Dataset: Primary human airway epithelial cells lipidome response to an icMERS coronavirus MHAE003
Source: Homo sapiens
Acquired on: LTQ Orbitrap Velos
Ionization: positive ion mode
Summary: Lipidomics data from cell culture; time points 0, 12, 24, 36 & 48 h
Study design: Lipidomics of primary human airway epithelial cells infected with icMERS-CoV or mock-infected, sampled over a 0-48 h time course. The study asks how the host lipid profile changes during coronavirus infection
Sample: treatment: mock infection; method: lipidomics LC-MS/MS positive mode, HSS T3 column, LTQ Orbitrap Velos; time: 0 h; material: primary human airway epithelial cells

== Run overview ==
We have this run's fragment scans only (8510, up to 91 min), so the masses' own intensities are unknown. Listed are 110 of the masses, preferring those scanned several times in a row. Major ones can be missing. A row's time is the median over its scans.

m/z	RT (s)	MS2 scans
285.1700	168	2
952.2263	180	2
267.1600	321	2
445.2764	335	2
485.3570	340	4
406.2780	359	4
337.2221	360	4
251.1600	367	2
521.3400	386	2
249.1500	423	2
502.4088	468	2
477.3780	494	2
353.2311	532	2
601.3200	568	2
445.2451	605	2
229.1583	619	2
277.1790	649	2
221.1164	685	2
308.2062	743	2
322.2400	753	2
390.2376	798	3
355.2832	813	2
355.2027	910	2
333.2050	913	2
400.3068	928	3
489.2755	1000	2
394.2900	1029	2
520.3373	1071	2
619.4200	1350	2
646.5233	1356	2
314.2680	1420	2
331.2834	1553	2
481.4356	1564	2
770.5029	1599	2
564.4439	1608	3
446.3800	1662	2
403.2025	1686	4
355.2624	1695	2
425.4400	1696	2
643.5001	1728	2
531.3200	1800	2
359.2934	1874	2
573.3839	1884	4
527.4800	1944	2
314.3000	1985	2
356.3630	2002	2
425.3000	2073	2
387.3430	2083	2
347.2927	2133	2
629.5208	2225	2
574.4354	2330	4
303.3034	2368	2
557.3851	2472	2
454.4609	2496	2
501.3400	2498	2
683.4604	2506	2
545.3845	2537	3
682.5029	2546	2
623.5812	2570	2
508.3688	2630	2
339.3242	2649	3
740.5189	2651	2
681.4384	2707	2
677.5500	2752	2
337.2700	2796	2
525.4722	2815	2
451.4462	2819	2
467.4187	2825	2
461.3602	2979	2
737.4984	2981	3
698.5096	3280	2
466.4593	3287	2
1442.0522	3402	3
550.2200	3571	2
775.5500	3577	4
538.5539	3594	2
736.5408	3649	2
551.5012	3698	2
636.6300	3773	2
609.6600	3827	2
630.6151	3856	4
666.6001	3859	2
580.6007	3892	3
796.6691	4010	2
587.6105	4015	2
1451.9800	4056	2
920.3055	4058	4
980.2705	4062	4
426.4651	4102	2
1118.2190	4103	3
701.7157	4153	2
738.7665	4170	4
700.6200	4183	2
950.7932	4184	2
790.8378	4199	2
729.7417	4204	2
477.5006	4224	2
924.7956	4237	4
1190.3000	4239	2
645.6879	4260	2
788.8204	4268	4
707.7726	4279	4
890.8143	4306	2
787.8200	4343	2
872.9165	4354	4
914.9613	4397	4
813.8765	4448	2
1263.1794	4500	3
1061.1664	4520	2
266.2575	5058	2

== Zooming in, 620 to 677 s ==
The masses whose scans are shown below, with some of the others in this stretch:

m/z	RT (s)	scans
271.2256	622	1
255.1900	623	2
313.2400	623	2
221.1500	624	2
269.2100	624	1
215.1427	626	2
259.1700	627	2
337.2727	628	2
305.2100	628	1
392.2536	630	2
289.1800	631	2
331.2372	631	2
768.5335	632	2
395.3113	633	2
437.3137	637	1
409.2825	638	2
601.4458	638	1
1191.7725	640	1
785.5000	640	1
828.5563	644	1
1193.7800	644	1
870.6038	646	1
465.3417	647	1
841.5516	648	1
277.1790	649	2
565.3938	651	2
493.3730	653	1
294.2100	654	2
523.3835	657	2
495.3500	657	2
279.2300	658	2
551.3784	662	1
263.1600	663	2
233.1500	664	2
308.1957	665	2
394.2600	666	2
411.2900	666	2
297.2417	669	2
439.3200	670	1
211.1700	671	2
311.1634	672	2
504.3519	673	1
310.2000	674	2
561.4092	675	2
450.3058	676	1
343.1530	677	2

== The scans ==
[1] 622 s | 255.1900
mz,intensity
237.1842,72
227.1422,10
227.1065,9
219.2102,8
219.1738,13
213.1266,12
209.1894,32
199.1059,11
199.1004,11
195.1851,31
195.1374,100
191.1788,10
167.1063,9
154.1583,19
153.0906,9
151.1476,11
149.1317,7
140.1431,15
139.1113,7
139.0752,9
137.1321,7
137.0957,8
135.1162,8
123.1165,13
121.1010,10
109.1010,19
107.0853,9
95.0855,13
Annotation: Fragments with one fitting formula: 154.1583 C10H20N+, 151.1476 C11H19+, 149.1317 C11H17+, 140.1431 C9H18N+, 137.1321 C10H17+, 135.1162 C10H15+, 123.1165 C9H15+, 121.1010 C9H13+, 109.1010 C8H13+, 107.0853 C8H11+, 95.0855 C7H11+.

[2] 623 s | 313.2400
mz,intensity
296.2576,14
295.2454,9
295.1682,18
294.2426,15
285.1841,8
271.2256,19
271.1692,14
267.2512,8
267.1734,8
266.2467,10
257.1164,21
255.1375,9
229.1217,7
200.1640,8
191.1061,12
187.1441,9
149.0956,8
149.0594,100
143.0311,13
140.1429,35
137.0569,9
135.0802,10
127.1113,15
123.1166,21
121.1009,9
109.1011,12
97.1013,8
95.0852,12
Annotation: Fragments with one fitting formula: 140.1429 C9H18N+, 123.1166 C9H15+, 121.1009 C9H13+, 109.1011 C8H13+, 97.1013 C7H13+, 95.0852 C7H11+.

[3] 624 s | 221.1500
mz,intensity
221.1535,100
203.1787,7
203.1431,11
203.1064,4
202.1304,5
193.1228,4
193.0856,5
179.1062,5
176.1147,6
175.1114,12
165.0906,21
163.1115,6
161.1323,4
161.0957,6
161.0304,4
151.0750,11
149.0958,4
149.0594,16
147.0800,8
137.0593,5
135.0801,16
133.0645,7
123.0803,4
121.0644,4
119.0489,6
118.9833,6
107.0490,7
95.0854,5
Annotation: Fragments with one fitting formula: 95.0854 C7H11+.

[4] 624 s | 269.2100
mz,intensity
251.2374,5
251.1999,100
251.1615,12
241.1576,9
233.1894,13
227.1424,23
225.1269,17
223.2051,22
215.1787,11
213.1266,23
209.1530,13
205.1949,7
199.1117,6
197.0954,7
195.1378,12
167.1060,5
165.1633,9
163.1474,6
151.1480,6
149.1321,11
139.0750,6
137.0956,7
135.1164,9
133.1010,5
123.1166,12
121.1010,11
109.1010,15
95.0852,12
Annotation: Composition C16H29O3+; not identified further.
Fragment ions:
  95.0852 C7H11+ (loss of C9H18O3)
  109.1010 C8H13+ (loss of C8H16O3)
  121.1010 C9H13+ (loss of C7H16O3)
  123.1166 C9H15+ (loss of C7H14O3)
  133.1010 C10H13+
  135.1164 C10H15+ (loss of C6H14O3)
  137.0956 C9H13O+ (loss of C7H16O2)
  139.0750 C8H11O2+ (loss of C8H18O)
  149.1321 C11H17+ (loss of C5H12O3)
  151.1480 C11H19+ (loss of C5H10O3)
  163.1474 C12H19+ (loss of C4H10O3)
  165.1633 C12H21+ (loss of C4H8O3)
  167.1060 C10H15O2+ (loss of C6H14O)
  195.1378 C12H19O2+ (loss of C4H10O)
  205.1949 C15H25+ (loss of CH2O2 + H2O)
  209.1530 C13H21O2+ (loss of C3H8O)
  215.1787 C16H23+ (loss of 3 H2O)
  223.2051 C15H27O+ (loss of CH2O2)
  233.1894 C16H25O+ (loss of 2 H2O)
  251.1999 C16H27O2+ (loss of H2O)

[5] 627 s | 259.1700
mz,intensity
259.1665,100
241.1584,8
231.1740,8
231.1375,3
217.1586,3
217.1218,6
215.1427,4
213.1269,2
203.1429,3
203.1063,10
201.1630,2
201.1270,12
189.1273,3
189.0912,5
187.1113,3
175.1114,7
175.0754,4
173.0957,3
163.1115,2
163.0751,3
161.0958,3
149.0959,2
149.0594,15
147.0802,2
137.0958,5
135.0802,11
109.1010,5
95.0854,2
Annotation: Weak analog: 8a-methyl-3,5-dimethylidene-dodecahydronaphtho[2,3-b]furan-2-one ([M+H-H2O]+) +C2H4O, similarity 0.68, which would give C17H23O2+. Tentative formulas, best first: C17H23O2+, score 0.79. Assuming C17H23O2+: fragment formulas: 241.1584 C17H21O+, 231.1740 C16H23O+, 231.1375 C15H19O2+, 217.1586 C15H21O+, 217.1218 C14H17O2+, 215.1427 C15H19O+, 213.1269 C15H17O+, 203.1429 C14H19O+, 203.1063 C13H15O2+, 201.1630 C15H21+, 201.1270 C14H17O+, 189.1273 C13H17O+, 189.0912 C12H13O2+, 187.1113 C13H15O+, 175.1114 C12H15O+, 175.0754 C11H11O2+, 173.0957 C12H13O+, 163.1115 C11H15O+, 163.0751 C10H11O2+, 161.0958 C11H13O+, 149.0959 C10H13O+, 149.0594 C9H9O2+, 147.0802 C10H11O+, 137.0958 C9H13O+, 135.0802 C9H11O+, 109.1010 C8H13+, 95.0854 C7H11+.

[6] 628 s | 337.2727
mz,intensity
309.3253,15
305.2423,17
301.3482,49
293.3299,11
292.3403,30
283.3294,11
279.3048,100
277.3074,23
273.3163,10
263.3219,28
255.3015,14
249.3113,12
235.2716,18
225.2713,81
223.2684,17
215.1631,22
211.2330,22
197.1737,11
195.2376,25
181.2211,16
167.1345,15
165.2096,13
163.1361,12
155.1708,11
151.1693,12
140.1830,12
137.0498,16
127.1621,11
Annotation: Tentative composition C21H37O3+. Some main peaks are unassigned, so the spectrum may be mixed.

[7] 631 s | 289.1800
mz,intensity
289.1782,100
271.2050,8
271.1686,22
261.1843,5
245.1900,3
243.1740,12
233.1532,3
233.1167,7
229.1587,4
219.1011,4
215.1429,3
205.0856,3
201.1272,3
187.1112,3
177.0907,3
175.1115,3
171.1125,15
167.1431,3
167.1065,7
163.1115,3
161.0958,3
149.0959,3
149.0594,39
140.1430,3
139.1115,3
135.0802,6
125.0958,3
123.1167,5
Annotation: Mass differences fit H2O to 271.1686, CO to 261.1843, CH2O2 to 243.1740, C4H8 to 233.1167. Fragments with one fitting formula: 140.1430 C9H18N+, 123.1167 C9H15+.

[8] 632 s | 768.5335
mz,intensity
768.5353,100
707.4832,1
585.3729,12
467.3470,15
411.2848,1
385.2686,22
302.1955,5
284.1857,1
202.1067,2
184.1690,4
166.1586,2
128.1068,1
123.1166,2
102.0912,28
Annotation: Fragments with one fitting formula: 166.1586 C11H20N+, 123.1166 C9H15+.

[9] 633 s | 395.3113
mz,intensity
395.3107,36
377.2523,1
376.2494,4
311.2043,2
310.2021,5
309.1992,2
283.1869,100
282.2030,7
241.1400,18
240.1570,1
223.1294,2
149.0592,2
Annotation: Tentative composition C22H44NaO4+. Class: Fatty Acyls.
Fragment ions:
  241.1400 C11H22NaO4+ (loss of C11H22)
  283.1869 C14H28NaO4+ (loss of C8H16)
  395.3107 C22H44NaO4+ precursor

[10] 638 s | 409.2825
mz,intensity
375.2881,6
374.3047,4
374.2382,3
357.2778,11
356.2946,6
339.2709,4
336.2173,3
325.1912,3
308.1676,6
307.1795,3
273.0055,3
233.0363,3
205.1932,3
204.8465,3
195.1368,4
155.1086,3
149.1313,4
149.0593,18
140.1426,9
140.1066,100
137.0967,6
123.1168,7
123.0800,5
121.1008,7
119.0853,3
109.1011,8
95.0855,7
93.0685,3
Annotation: Tentative formulas, best first: C26H37N2O2+, score 0.39. Fragments with one fitting formula: 140.1426 C9H18N+, 137.0967 C9H13O+, 123.1168 C9H15+, 121.1008 C9H13+, 109.1011 C8H13+, 95.0855 C7H11+.

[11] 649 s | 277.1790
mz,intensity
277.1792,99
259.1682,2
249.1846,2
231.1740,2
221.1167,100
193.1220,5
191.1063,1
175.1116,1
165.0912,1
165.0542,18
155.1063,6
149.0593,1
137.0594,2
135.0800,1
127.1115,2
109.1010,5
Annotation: Composition C17H25O3+; not identified further.
Fragment ions:
  109.1010 C8H13+ (loss of C9H12O3)
  155.1063 C9H15O2+ (loss of C8H10O)
  165.0542 C9H9O3+ (loss of C8H16)
  193.1220 C12H17O2+ (loss of C5H8O)
  221.1167 C13H17O3+ (loss of C4H8)
  277.1792 C17H25O3+ precursor

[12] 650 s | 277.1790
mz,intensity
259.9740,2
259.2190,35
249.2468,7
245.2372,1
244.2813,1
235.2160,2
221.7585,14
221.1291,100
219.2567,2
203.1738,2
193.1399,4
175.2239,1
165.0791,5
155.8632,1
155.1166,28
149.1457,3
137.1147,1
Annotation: Composition C17H25O3+; not identified further. A better scan would help confirm this. Some main peaks are unassigned, so the spectrum may be mixed.

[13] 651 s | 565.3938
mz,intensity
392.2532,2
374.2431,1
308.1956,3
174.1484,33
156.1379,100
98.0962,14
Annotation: Tentative formulas, best first: C30H53N4O6+, score 0.13; C28H58N2O7P+, score 0.10. Fragments with one fitting formula: 98.0962 C6H12N+.

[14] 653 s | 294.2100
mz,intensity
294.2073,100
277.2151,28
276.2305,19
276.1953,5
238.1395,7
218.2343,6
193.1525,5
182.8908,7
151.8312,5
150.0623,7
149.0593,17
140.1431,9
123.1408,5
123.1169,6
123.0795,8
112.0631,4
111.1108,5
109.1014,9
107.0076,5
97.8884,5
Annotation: Unassigned.

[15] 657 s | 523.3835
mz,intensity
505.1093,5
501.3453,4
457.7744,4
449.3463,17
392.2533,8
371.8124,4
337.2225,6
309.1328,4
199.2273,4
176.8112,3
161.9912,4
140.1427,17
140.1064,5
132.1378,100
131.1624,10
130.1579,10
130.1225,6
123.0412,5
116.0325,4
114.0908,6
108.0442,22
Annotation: Fragments with one fitting formula: 140.1427 C9H18N+, 132.1378 C7H18NO+, 130.1579 C8H20N+.

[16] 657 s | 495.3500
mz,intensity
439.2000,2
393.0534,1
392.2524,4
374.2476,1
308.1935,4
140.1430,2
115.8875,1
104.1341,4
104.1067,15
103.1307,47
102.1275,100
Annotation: Fragments with one fitting formula: 104.1067 C5H14NO+, 102.1275 C6H16N+. Commonly read as 104.1067 (choline), though other structures fit.

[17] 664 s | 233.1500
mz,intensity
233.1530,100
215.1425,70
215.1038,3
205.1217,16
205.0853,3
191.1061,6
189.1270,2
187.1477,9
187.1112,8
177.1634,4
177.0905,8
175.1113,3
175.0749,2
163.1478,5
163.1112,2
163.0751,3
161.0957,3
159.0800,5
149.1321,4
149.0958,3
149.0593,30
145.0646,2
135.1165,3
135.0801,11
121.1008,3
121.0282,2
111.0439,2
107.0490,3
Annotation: Ion C15H21O2+, likely [M+H]+ of C15H20O2; structure open.
Fragment ions:
  121.1008 C9H13+ (loss of C6H8O2)
  135.0801 C9H11O+ (loss of C6H10O)
  149.0593 C9H9O2+ (loss of C6H12)
  149.0958 C10H13O+ (loss of C5H8O)
  149.1321 C11H17+ (loss of C4H4O2)
  159.0800 C11H11O+ (loss of C4H10O)
  161.0957 C11H13O+ (loss of C4H8O)
  163.0751 C10H11O2+ (loss of C5H10)
  163.1478 C12H19+ (loss of C3H2O2)
  175.1113 C12H15O+ (loss of C3H6O)
  177.0905 C11H13O2+ (loss of C4H8)
  177.1634 C13H21+ (loss of C2O2)
  187.1112 C13H15O+ (loss of C2H6O)
  187.1477 C14H19+ (loss of CH2O2)
  191.1061 C12H15O2+ (loss of C3H6)
  205.1217 C13H17O2+ (loss of C2H4)
  215.1425 C15H19O+ (loss of H2O)
  233.1530 C15H21O2+ precursor

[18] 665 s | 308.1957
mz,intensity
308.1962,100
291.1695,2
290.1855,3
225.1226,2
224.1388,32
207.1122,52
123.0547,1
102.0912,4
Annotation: Ion C16H26N3O3+, likely [M+H]+ of C16H25N3O3; structure open.
Fragment ions:
  102.0912 C5H12NO+
  207.1122 C11H15N2O2+ (loss of C5H11NO)
  224.1388 C11H18N3O2+ (loss of C5H8O)
  290.1855 C16H24N3O2+ (loss of H2O)
  291.1695 C16H23N2O3+ (loss of NH3)
  308.1962 C16H26N3O3+ precursor

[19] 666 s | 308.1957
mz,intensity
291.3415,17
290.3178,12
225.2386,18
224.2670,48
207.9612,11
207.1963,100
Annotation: Tentative composition C16H26N3O3+. A better scan would help confirm this.

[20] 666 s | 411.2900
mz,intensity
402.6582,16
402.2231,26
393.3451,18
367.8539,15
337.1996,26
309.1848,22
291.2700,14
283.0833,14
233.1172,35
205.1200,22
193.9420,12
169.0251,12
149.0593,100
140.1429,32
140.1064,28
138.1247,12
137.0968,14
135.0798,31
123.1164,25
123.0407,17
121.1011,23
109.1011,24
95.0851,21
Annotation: Fragments with one fitting formula: 140.1429 C9H18N+, 137.0968 C9H13O+, 123.1164 C9H15+, 121.1011 C9H13+, 109.1011 C8H13+, 95.0851 C7H11+.

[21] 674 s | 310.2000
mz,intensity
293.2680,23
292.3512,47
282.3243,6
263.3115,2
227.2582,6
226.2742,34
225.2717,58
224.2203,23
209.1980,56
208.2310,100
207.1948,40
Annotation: Tentative composition C17H28NO4+. A better scan would help confirm this.

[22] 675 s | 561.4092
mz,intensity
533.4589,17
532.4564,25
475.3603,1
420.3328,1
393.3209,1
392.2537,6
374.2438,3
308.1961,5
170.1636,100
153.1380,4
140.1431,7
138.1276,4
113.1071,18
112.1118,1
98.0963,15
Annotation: Fragments with one fitting formula: 170.1636 C9H20N3+, 140.1431 C9H18N+, 113.1071 C6H13N2+, 98.0963 C6H12N+.

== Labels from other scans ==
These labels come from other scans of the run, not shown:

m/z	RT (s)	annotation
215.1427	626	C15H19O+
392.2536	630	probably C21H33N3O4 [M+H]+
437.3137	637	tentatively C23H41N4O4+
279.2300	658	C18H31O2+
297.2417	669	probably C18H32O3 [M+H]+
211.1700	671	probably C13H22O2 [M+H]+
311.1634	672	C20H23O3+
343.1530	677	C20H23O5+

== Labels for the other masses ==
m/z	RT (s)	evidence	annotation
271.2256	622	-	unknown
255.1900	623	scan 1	unknown
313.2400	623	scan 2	unknown
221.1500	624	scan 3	unknown
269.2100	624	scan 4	C16H29O3+
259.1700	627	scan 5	unknown
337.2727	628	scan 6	tentatively C21H37O3+ (the spectrum may be mixed)
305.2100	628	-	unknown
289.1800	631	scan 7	unknown
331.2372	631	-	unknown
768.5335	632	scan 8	unknown
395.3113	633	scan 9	tentatively C22H44NaO4+
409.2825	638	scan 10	unknown
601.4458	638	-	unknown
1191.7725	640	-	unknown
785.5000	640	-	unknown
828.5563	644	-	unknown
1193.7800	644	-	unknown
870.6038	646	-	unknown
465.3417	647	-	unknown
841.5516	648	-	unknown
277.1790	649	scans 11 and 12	C17H25O3+
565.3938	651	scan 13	unknown
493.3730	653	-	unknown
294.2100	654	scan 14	unknown
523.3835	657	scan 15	unknown
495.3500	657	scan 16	unknown
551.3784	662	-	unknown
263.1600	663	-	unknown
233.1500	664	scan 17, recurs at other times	probably C15H20O2 [M+H]+ (perhaps background, or a peak's tail)
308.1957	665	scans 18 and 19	probably C16H25N3O3 [M+H]+
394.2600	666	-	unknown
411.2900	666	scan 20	unknown
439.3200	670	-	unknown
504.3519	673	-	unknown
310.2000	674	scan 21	tentatively C17H28NO4+
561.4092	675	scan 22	unknown
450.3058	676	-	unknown